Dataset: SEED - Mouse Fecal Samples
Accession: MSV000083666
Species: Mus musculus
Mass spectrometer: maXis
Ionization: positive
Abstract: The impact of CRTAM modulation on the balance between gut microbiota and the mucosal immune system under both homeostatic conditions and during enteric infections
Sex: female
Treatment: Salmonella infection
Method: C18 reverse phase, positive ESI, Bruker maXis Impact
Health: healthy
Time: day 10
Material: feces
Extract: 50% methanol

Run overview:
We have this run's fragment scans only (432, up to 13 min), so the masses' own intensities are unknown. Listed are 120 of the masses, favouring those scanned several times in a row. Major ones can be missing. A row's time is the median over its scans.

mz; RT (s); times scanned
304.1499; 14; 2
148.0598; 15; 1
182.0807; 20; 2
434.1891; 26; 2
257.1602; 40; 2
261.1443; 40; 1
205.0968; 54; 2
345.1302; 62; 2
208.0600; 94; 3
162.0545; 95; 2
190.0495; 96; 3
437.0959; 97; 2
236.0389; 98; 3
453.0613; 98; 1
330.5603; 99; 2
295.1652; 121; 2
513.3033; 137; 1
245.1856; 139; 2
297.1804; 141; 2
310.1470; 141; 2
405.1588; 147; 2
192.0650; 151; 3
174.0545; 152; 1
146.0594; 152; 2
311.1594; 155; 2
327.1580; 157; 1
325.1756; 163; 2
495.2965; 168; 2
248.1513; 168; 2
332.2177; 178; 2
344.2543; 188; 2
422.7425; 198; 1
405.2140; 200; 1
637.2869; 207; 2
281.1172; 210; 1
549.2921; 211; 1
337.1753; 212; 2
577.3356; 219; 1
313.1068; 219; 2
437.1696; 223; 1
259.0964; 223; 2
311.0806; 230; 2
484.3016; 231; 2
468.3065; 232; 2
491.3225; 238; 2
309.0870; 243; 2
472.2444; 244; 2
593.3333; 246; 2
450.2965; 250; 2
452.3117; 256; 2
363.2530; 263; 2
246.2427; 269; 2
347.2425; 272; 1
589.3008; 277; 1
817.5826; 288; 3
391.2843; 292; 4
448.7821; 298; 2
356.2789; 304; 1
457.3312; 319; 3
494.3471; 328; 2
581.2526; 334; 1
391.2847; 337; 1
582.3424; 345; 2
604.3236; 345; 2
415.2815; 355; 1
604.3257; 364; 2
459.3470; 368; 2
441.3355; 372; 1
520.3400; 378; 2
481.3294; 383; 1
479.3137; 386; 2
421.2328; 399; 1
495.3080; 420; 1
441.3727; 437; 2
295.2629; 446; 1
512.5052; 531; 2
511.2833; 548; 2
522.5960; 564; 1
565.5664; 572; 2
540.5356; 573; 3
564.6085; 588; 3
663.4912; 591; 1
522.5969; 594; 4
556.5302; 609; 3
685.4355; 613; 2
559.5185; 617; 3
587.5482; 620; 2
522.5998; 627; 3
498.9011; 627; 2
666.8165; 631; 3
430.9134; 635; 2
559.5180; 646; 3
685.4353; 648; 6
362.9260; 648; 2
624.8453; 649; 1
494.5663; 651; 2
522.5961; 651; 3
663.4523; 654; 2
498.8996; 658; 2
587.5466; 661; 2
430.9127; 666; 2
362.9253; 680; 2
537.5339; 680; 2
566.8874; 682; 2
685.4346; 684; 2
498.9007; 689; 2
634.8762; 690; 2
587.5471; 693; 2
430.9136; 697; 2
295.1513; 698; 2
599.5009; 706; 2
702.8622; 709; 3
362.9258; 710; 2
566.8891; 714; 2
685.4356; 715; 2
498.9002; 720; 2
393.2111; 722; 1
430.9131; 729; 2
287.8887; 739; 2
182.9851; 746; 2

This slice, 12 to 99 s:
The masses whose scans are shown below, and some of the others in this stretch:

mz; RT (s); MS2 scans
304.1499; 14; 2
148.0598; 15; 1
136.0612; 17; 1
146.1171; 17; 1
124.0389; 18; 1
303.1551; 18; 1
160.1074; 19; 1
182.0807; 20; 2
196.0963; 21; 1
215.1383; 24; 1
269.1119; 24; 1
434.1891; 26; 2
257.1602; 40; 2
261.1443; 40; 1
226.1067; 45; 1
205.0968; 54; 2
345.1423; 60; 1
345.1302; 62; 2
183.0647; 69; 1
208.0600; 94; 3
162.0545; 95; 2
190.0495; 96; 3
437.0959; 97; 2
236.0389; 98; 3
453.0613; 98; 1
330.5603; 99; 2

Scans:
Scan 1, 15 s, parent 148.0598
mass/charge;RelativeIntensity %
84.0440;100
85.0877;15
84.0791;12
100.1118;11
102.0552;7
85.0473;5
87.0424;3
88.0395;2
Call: Ion C5H10NO4+, likely [M+H]+ of C5H9NO4; structure open. Likely class: Carboxylic acids and derivatives. This scan alone may not settle the call.
Peak assignments: 102.0552 C4H8NO2+ | 84.0440 C4H6NO+
Candidates for C5H9NO4 [M+H]+, with the chance of each: 20% glutamic acid, NC(CCC(=O)O)C(=O)O | 3% 3-hydroxypropionyl glycine, O=C(O)CNC(=O)CCO (in silico) | 77% none of these

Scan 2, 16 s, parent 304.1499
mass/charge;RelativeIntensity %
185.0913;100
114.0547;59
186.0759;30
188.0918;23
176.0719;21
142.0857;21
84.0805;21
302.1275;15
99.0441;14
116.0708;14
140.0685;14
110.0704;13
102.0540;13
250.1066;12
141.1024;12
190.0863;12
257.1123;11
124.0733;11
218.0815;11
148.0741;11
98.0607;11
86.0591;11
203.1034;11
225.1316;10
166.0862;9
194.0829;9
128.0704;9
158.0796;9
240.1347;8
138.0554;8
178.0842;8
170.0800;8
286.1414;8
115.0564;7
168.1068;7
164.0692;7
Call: Tentatively Nicotianamine, NC(CCNC(CCN1CCC1C(=O)O)C(=O)O)C(=O)O (C12H21N3O6, [M+H]+). Likely class: Carboxylic acids and derivatives.
Peak assignments: 257.1123 C11H17N2O5+ | 190.0863 C11H12NO2+ | 188.0918 C8H14NO4+ | 186.0759 C8H12NO4+ | 185.0913 C8H13N2O3+ | 170.0800 C8H12NO3+ | 166.0862 C9H12NO2+ | 164.0692 C9H10NO2+ | 158.0796 C7H12NO3+ | 148.0741 C9H10NO+ | 142.0857 C7H12NO2+ | 141.1024 C7H13N2O+ | 138.0554 C7H8NO2+ | 128.0704 C6H10NO2+ | 116.0708 C5H10NO2+ | 114.0547 C5H8NO2+ | 110.0704 C5H8N3+ | 102.0540 C4H8NO2+ | 99.0441 C5H7O2+ | 86.0591 C4H8NO+ | 84.0805 C5H10N+
Candidates for C12H21N3O6 [M+H]+, with the chance of each: 53% Nicotianamine, NC(CCNC(CCN1CCC1C(=O)O)C(=O)O)C(=O)O | 47% none of these

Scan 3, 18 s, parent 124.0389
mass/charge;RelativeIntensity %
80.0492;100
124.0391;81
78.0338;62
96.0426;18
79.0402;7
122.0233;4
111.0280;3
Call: Likely nicotinic acid, O=C(O)c1cccnc1 (C6H5NO2, [M+H]+). Likely class: Pyridines and derivatives.
Peak assignments: 124.0391 C6H6NO2+ precursor | 80.0492 C5H6N+ | 78.0338 C5H4N+
Candidates for C6H5NO2 [M+H]+, with the chance of each: 89% nicotinic acid, O=C(O)c1cccnc1 | 11% none of these

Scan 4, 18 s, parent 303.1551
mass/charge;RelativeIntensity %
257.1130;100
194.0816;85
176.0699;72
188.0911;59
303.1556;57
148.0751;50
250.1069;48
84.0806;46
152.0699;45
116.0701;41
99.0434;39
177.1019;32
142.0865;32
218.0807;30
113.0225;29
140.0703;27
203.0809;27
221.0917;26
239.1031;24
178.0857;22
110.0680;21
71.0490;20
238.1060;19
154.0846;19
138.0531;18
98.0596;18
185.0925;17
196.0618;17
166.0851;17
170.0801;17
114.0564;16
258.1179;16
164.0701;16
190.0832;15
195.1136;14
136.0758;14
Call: Tentatively Mycosporine glutaminol, COC1=C(NC(CO)CCC(N)=O)CC(O)(CO)CC1=O (C13H22N2O6, [M+H]+).
Peak assignments: 303.1556 C13H23N2O6+ precursor | 257.1130 C11H17N2O5+ | 250.1069 C13H16NO4+ | 238.1060 C12H16NO4+ | 221.0917 C11H13N2O3+ | 218.0807 C12H12NO3+ | 203.0809 C11H11N2O2+ | 188.0911 C8H14NO4+ | 178.0857 C10H12NO2+ | 177.1019 C10H13N2O+ | 176.0699 C10H10NO2+ | 170.0801 C8H12NO3+ | 166.0851 C9H12NO2+ | 164.0701 C9H10NO2+ | 152.0699 C8H10NO2+ | 148.0751 C9H10NO+ | 142.0865 C7H12NO2+ | 140.0703 C7H10NO2+ | 136.0758 C8H10NO+ | 116.0701 C5H10NO2+ | 113.0225 C5H5O3+ | 99.0434 C5H7O2+ | 98.0596 C5H8NO+ | 84.0806 C5H10N+ | 71.0490 C4H7O+

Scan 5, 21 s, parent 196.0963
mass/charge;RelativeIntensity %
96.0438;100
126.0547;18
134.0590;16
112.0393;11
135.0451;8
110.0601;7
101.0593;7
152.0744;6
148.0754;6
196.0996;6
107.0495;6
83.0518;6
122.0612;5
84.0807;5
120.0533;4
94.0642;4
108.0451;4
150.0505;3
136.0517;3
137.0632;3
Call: Composition C10H14NO3+; not identified further.
Peak assignments: 148.0754 C9H10NO+ | 134.0590 C8H8NO+ | 126.0547 C6H8NO2+ | 112.0393 C5H6NO2+ | 110.0601 C6H8NO+ | 107.0495 C7H7O+ | 101.0593 C5H9O2+ | 96.0438 C5H6NO+ | 84.0807 C5H10N+

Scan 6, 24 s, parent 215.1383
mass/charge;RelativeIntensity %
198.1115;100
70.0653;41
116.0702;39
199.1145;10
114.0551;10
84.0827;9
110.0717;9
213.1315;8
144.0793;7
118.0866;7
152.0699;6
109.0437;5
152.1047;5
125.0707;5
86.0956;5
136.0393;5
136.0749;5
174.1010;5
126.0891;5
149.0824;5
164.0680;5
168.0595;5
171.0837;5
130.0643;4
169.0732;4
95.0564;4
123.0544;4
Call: Ion C10H19N2O3+, likely [M+H]+ of C10H18N2O3; structure open. Likely class: Carboxylic acids and derivatives.
Peak assignments: 198.1115 C10H16NO3+ | 152.0699 C8H10NO2+ | 144.0793 C10H10N+ | 136.0749 C8H10NO+ | 130.0643 C9H8N+ | 125.0707 C6H9N2O+ | 118.0866 C5H12NO2+ | 116.0702 C5H10NO2+ | 114.0551 C5H8NO2+ | 86.0956 C5H12N+ | 70.0653 C4H8N+

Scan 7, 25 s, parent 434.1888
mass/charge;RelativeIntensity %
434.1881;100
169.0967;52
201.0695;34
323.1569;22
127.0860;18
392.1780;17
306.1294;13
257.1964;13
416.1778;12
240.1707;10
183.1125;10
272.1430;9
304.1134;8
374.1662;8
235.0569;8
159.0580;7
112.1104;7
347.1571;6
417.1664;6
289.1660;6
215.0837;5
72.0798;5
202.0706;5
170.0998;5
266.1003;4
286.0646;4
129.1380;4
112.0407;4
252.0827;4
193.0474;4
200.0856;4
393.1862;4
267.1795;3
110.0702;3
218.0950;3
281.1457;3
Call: Ion C17H32N5O4S2+, likely [M+H]+ of C17H31N5O4S2; structure open. Likely class: Carboxylic acids and derivatives.
Peak assignments: 434.1881 C17H32N5O4S2+ precursor | 416.1778 C17H30N5O3S2+ | 392.1780 C15H30N5O3S2+ | 374.1662 C15H28N5O2S2+ | 306.1294 C12H24N3O2S2+ | 304.1134 C12H22N3O2S2+ | 289.1660 C15H21N4O2+ | 281.1457 C10H25N4OS2+ | 267.1795 C13H23N4O2+ | 257.1964 C12H25N4O2+ | 240.1707 C12H22N3O2+ | 183.1125 C9H15N2O2+ | 169.0967 C8H13N2O2+ | 159.0580 C6H11N2OS+ | 129.1380 C7H17N2+ | 127.0860 C6H11N2O+ | 110.0702 C5H8N3+ | 72.0798 C4H10N+

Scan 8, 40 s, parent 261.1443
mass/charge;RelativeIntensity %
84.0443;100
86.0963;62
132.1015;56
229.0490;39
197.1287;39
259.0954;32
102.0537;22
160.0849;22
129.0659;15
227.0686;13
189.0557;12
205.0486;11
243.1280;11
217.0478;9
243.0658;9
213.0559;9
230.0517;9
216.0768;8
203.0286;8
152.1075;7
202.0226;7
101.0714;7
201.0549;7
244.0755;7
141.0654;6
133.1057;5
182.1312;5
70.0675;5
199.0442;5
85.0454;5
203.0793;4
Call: Ion C11H21N2O5+, likely [M+H]+ of C11H20N2O5; structure open. Likely class: Carboxylic acids and derivatives.
Peak assignments: 197.1287 C10H17N2O2+ | 141.0654 C6H9N2O2+ | 132.1015 C6H14NO2+ | 129.0659 C5H9N2O2+ | 102.0537 C4H8NO2+ | 101.0714 C4H9N2O+ | 86.0963 C5H12N+ | 84.0443 C4H6NO+
Candidates for C11H20N2O5 [M+H]+, with the chance of each: 15% Glu-Leu, CC(C)CC(NC(=O)C(N)CCC(=O)O)C(=O)O | 5% glutamylisoleucine, CCC(C)C(NC(=O)C(N)CCC(=O)O)C(=O)O | 80% none of these

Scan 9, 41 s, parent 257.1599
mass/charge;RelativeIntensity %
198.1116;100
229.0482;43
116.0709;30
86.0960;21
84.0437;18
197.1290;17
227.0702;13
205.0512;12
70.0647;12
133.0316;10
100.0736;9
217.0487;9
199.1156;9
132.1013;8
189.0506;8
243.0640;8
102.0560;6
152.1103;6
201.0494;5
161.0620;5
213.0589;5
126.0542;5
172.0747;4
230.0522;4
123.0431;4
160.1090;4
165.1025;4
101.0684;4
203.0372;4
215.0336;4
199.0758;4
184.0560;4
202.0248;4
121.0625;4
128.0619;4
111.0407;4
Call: Ion C11H21N4O3+, likely [M+H]+ of C11H20N4O3; structure open.
Peak assignments: 198.1116 C10H16NO3+ | 132.1013 C6H14NO2+ | 126.0542 C6H8NO2+ | 123.0431 C7H7O2+ | 116.0709 C5H10NO2+ | 86.0960 C5H12N+ | 84.0437 C4H6NO+ | 70.0647 C4H8N+
Candidates for C11H20N4O3 [M+H]+, with the chance of each: 17% NC(N)=NCCCCC(=O)N1CCCC1C(=O)O (in silico) | 83% none of these

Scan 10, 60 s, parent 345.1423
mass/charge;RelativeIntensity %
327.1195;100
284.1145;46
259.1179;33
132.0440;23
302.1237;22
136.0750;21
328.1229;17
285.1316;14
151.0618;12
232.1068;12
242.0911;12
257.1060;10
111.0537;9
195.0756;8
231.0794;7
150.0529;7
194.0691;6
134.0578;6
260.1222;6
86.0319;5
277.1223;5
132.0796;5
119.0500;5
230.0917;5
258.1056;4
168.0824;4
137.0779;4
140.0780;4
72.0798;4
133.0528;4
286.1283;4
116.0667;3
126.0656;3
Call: Ion formula probably C18H21N2O5+. This scan alone may not settle the call.

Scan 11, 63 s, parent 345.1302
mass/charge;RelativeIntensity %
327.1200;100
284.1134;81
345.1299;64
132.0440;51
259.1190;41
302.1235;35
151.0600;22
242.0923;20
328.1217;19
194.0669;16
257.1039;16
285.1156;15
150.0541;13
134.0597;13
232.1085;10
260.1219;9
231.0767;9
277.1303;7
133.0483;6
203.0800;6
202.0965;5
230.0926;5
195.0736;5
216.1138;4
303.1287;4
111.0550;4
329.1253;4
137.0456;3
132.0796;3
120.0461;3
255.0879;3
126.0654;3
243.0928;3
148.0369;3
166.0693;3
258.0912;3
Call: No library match. No formula scored well. Precursor loses HNCO to 302.1235.

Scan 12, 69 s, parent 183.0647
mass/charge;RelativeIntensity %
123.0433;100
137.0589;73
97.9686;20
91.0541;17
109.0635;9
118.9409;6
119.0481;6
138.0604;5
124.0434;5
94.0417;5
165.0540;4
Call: Ion C9H11O4+, likely [M+H]+ of C9H10O4; structure open. Likely class: Phenylpropanoic acids.
Peak assignments: 165.0540 C9H9O3+ | 137.0589 C8H9O2+ | 123.0433 C7H7O2+ | 119.0481 C8H7O+ | 109.0635 C7H9O+ | 91.0541 C7H7+
Candidates for C9H10O4 [M+H]+, with the chance of each: 29% 3,5-Dihydroxyphenylpropionoic acid, O=C(O)CCc1cc(O)cc(O)c1 | 3% O=C(O)CCC1=CC(=O)C(O)C=C1 (in silico) | 3% Hydroxyphenyllactic acid, O=C(O)C(O)Cc1ccc(O)cc1 | 65% none of these

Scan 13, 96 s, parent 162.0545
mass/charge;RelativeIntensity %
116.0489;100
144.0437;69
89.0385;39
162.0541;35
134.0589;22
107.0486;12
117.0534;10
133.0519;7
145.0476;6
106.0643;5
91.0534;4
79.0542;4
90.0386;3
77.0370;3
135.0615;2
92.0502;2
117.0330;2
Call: Composition C9H8NO2+; not identified further. Likely class: Quinolines and derivatives.
Peak assignments: 162.0541 C9H8NO2+ precursor | 144.0437 C9H6NO+ | 134.0589 C8H8NO+ | 116.0489 C8H6N+ | 107.0486 C7H7O+ | 106.0643 C7H8N+ | 91.0534 C7H7+ | 89.0385 C7H5+

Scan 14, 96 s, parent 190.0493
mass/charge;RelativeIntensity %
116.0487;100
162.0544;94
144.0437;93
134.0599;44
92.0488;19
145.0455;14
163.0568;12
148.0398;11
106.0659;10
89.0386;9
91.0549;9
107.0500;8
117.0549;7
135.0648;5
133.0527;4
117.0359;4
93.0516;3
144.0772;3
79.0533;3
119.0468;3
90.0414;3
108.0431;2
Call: Composition C10H8NO3+; not identified further.
Peak assignments: 162.0544 C9H8NO2+ | 144.0437 C9H6NO+ | 134.0599 C8H8NO+ | 116.0487 C8H6N+ | 92.0488 C6H6N+ | 89.0386 C7H5+

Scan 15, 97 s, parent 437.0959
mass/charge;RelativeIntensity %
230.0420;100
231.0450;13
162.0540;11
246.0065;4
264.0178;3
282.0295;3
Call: Ion formula probably C20H18N2NaO8+.
Peak assignments: 230.0420 C10H9NNaO4+ | 162.0540 C9H8NO2+

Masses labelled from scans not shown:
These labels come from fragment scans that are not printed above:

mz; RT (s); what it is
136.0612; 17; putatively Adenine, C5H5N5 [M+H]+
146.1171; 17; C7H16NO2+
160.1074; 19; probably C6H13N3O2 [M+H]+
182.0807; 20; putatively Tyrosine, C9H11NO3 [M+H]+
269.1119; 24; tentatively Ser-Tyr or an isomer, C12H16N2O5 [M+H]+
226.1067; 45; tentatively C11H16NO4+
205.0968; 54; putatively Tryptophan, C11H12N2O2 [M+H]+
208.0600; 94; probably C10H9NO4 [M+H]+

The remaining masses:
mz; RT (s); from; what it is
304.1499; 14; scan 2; tentatively Nicotianamine, C12H21N3O6 [M+H]+
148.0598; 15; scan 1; probably C5H9NO4 [M+H]+
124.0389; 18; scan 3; likely nicotinic acid, C6H5NO2 [M+H]+
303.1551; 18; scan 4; tentatively Mycosporine glutaminol, C13H22N2O6 [M+H]+
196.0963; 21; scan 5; C10H14NO3+
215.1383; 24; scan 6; probably C10H18N2O3 [M+H]+
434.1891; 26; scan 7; probably C17H31N5O4S2 [M+H]+
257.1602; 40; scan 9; probably C11H20N4O3 [M+H]+
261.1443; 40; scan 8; probably C11H20N2O5 [M+H]+
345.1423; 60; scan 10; tentatively C18H21N2O5+
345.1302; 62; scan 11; unlabelled
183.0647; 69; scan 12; probably C9H10O4 [M+H]+
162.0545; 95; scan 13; C9H8NO2+
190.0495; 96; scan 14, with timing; probably [M+H-H2O]+ of the molecule that gives 208.0600 (C10H9NO4)
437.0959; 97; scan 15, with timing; probably [2M+Na]+ of the molecule that gives 208.0600 (C10H9NO4)
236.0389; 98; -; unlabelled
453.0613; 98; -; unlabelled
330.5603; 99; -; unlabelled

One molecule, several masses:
- At 94 s, 3 masses probably come from one molecule, C10H9NO4: 208.0600 [M+H]+, 190.0495 [M+H-H2O]+ and 437.0959 [2M+Na]+.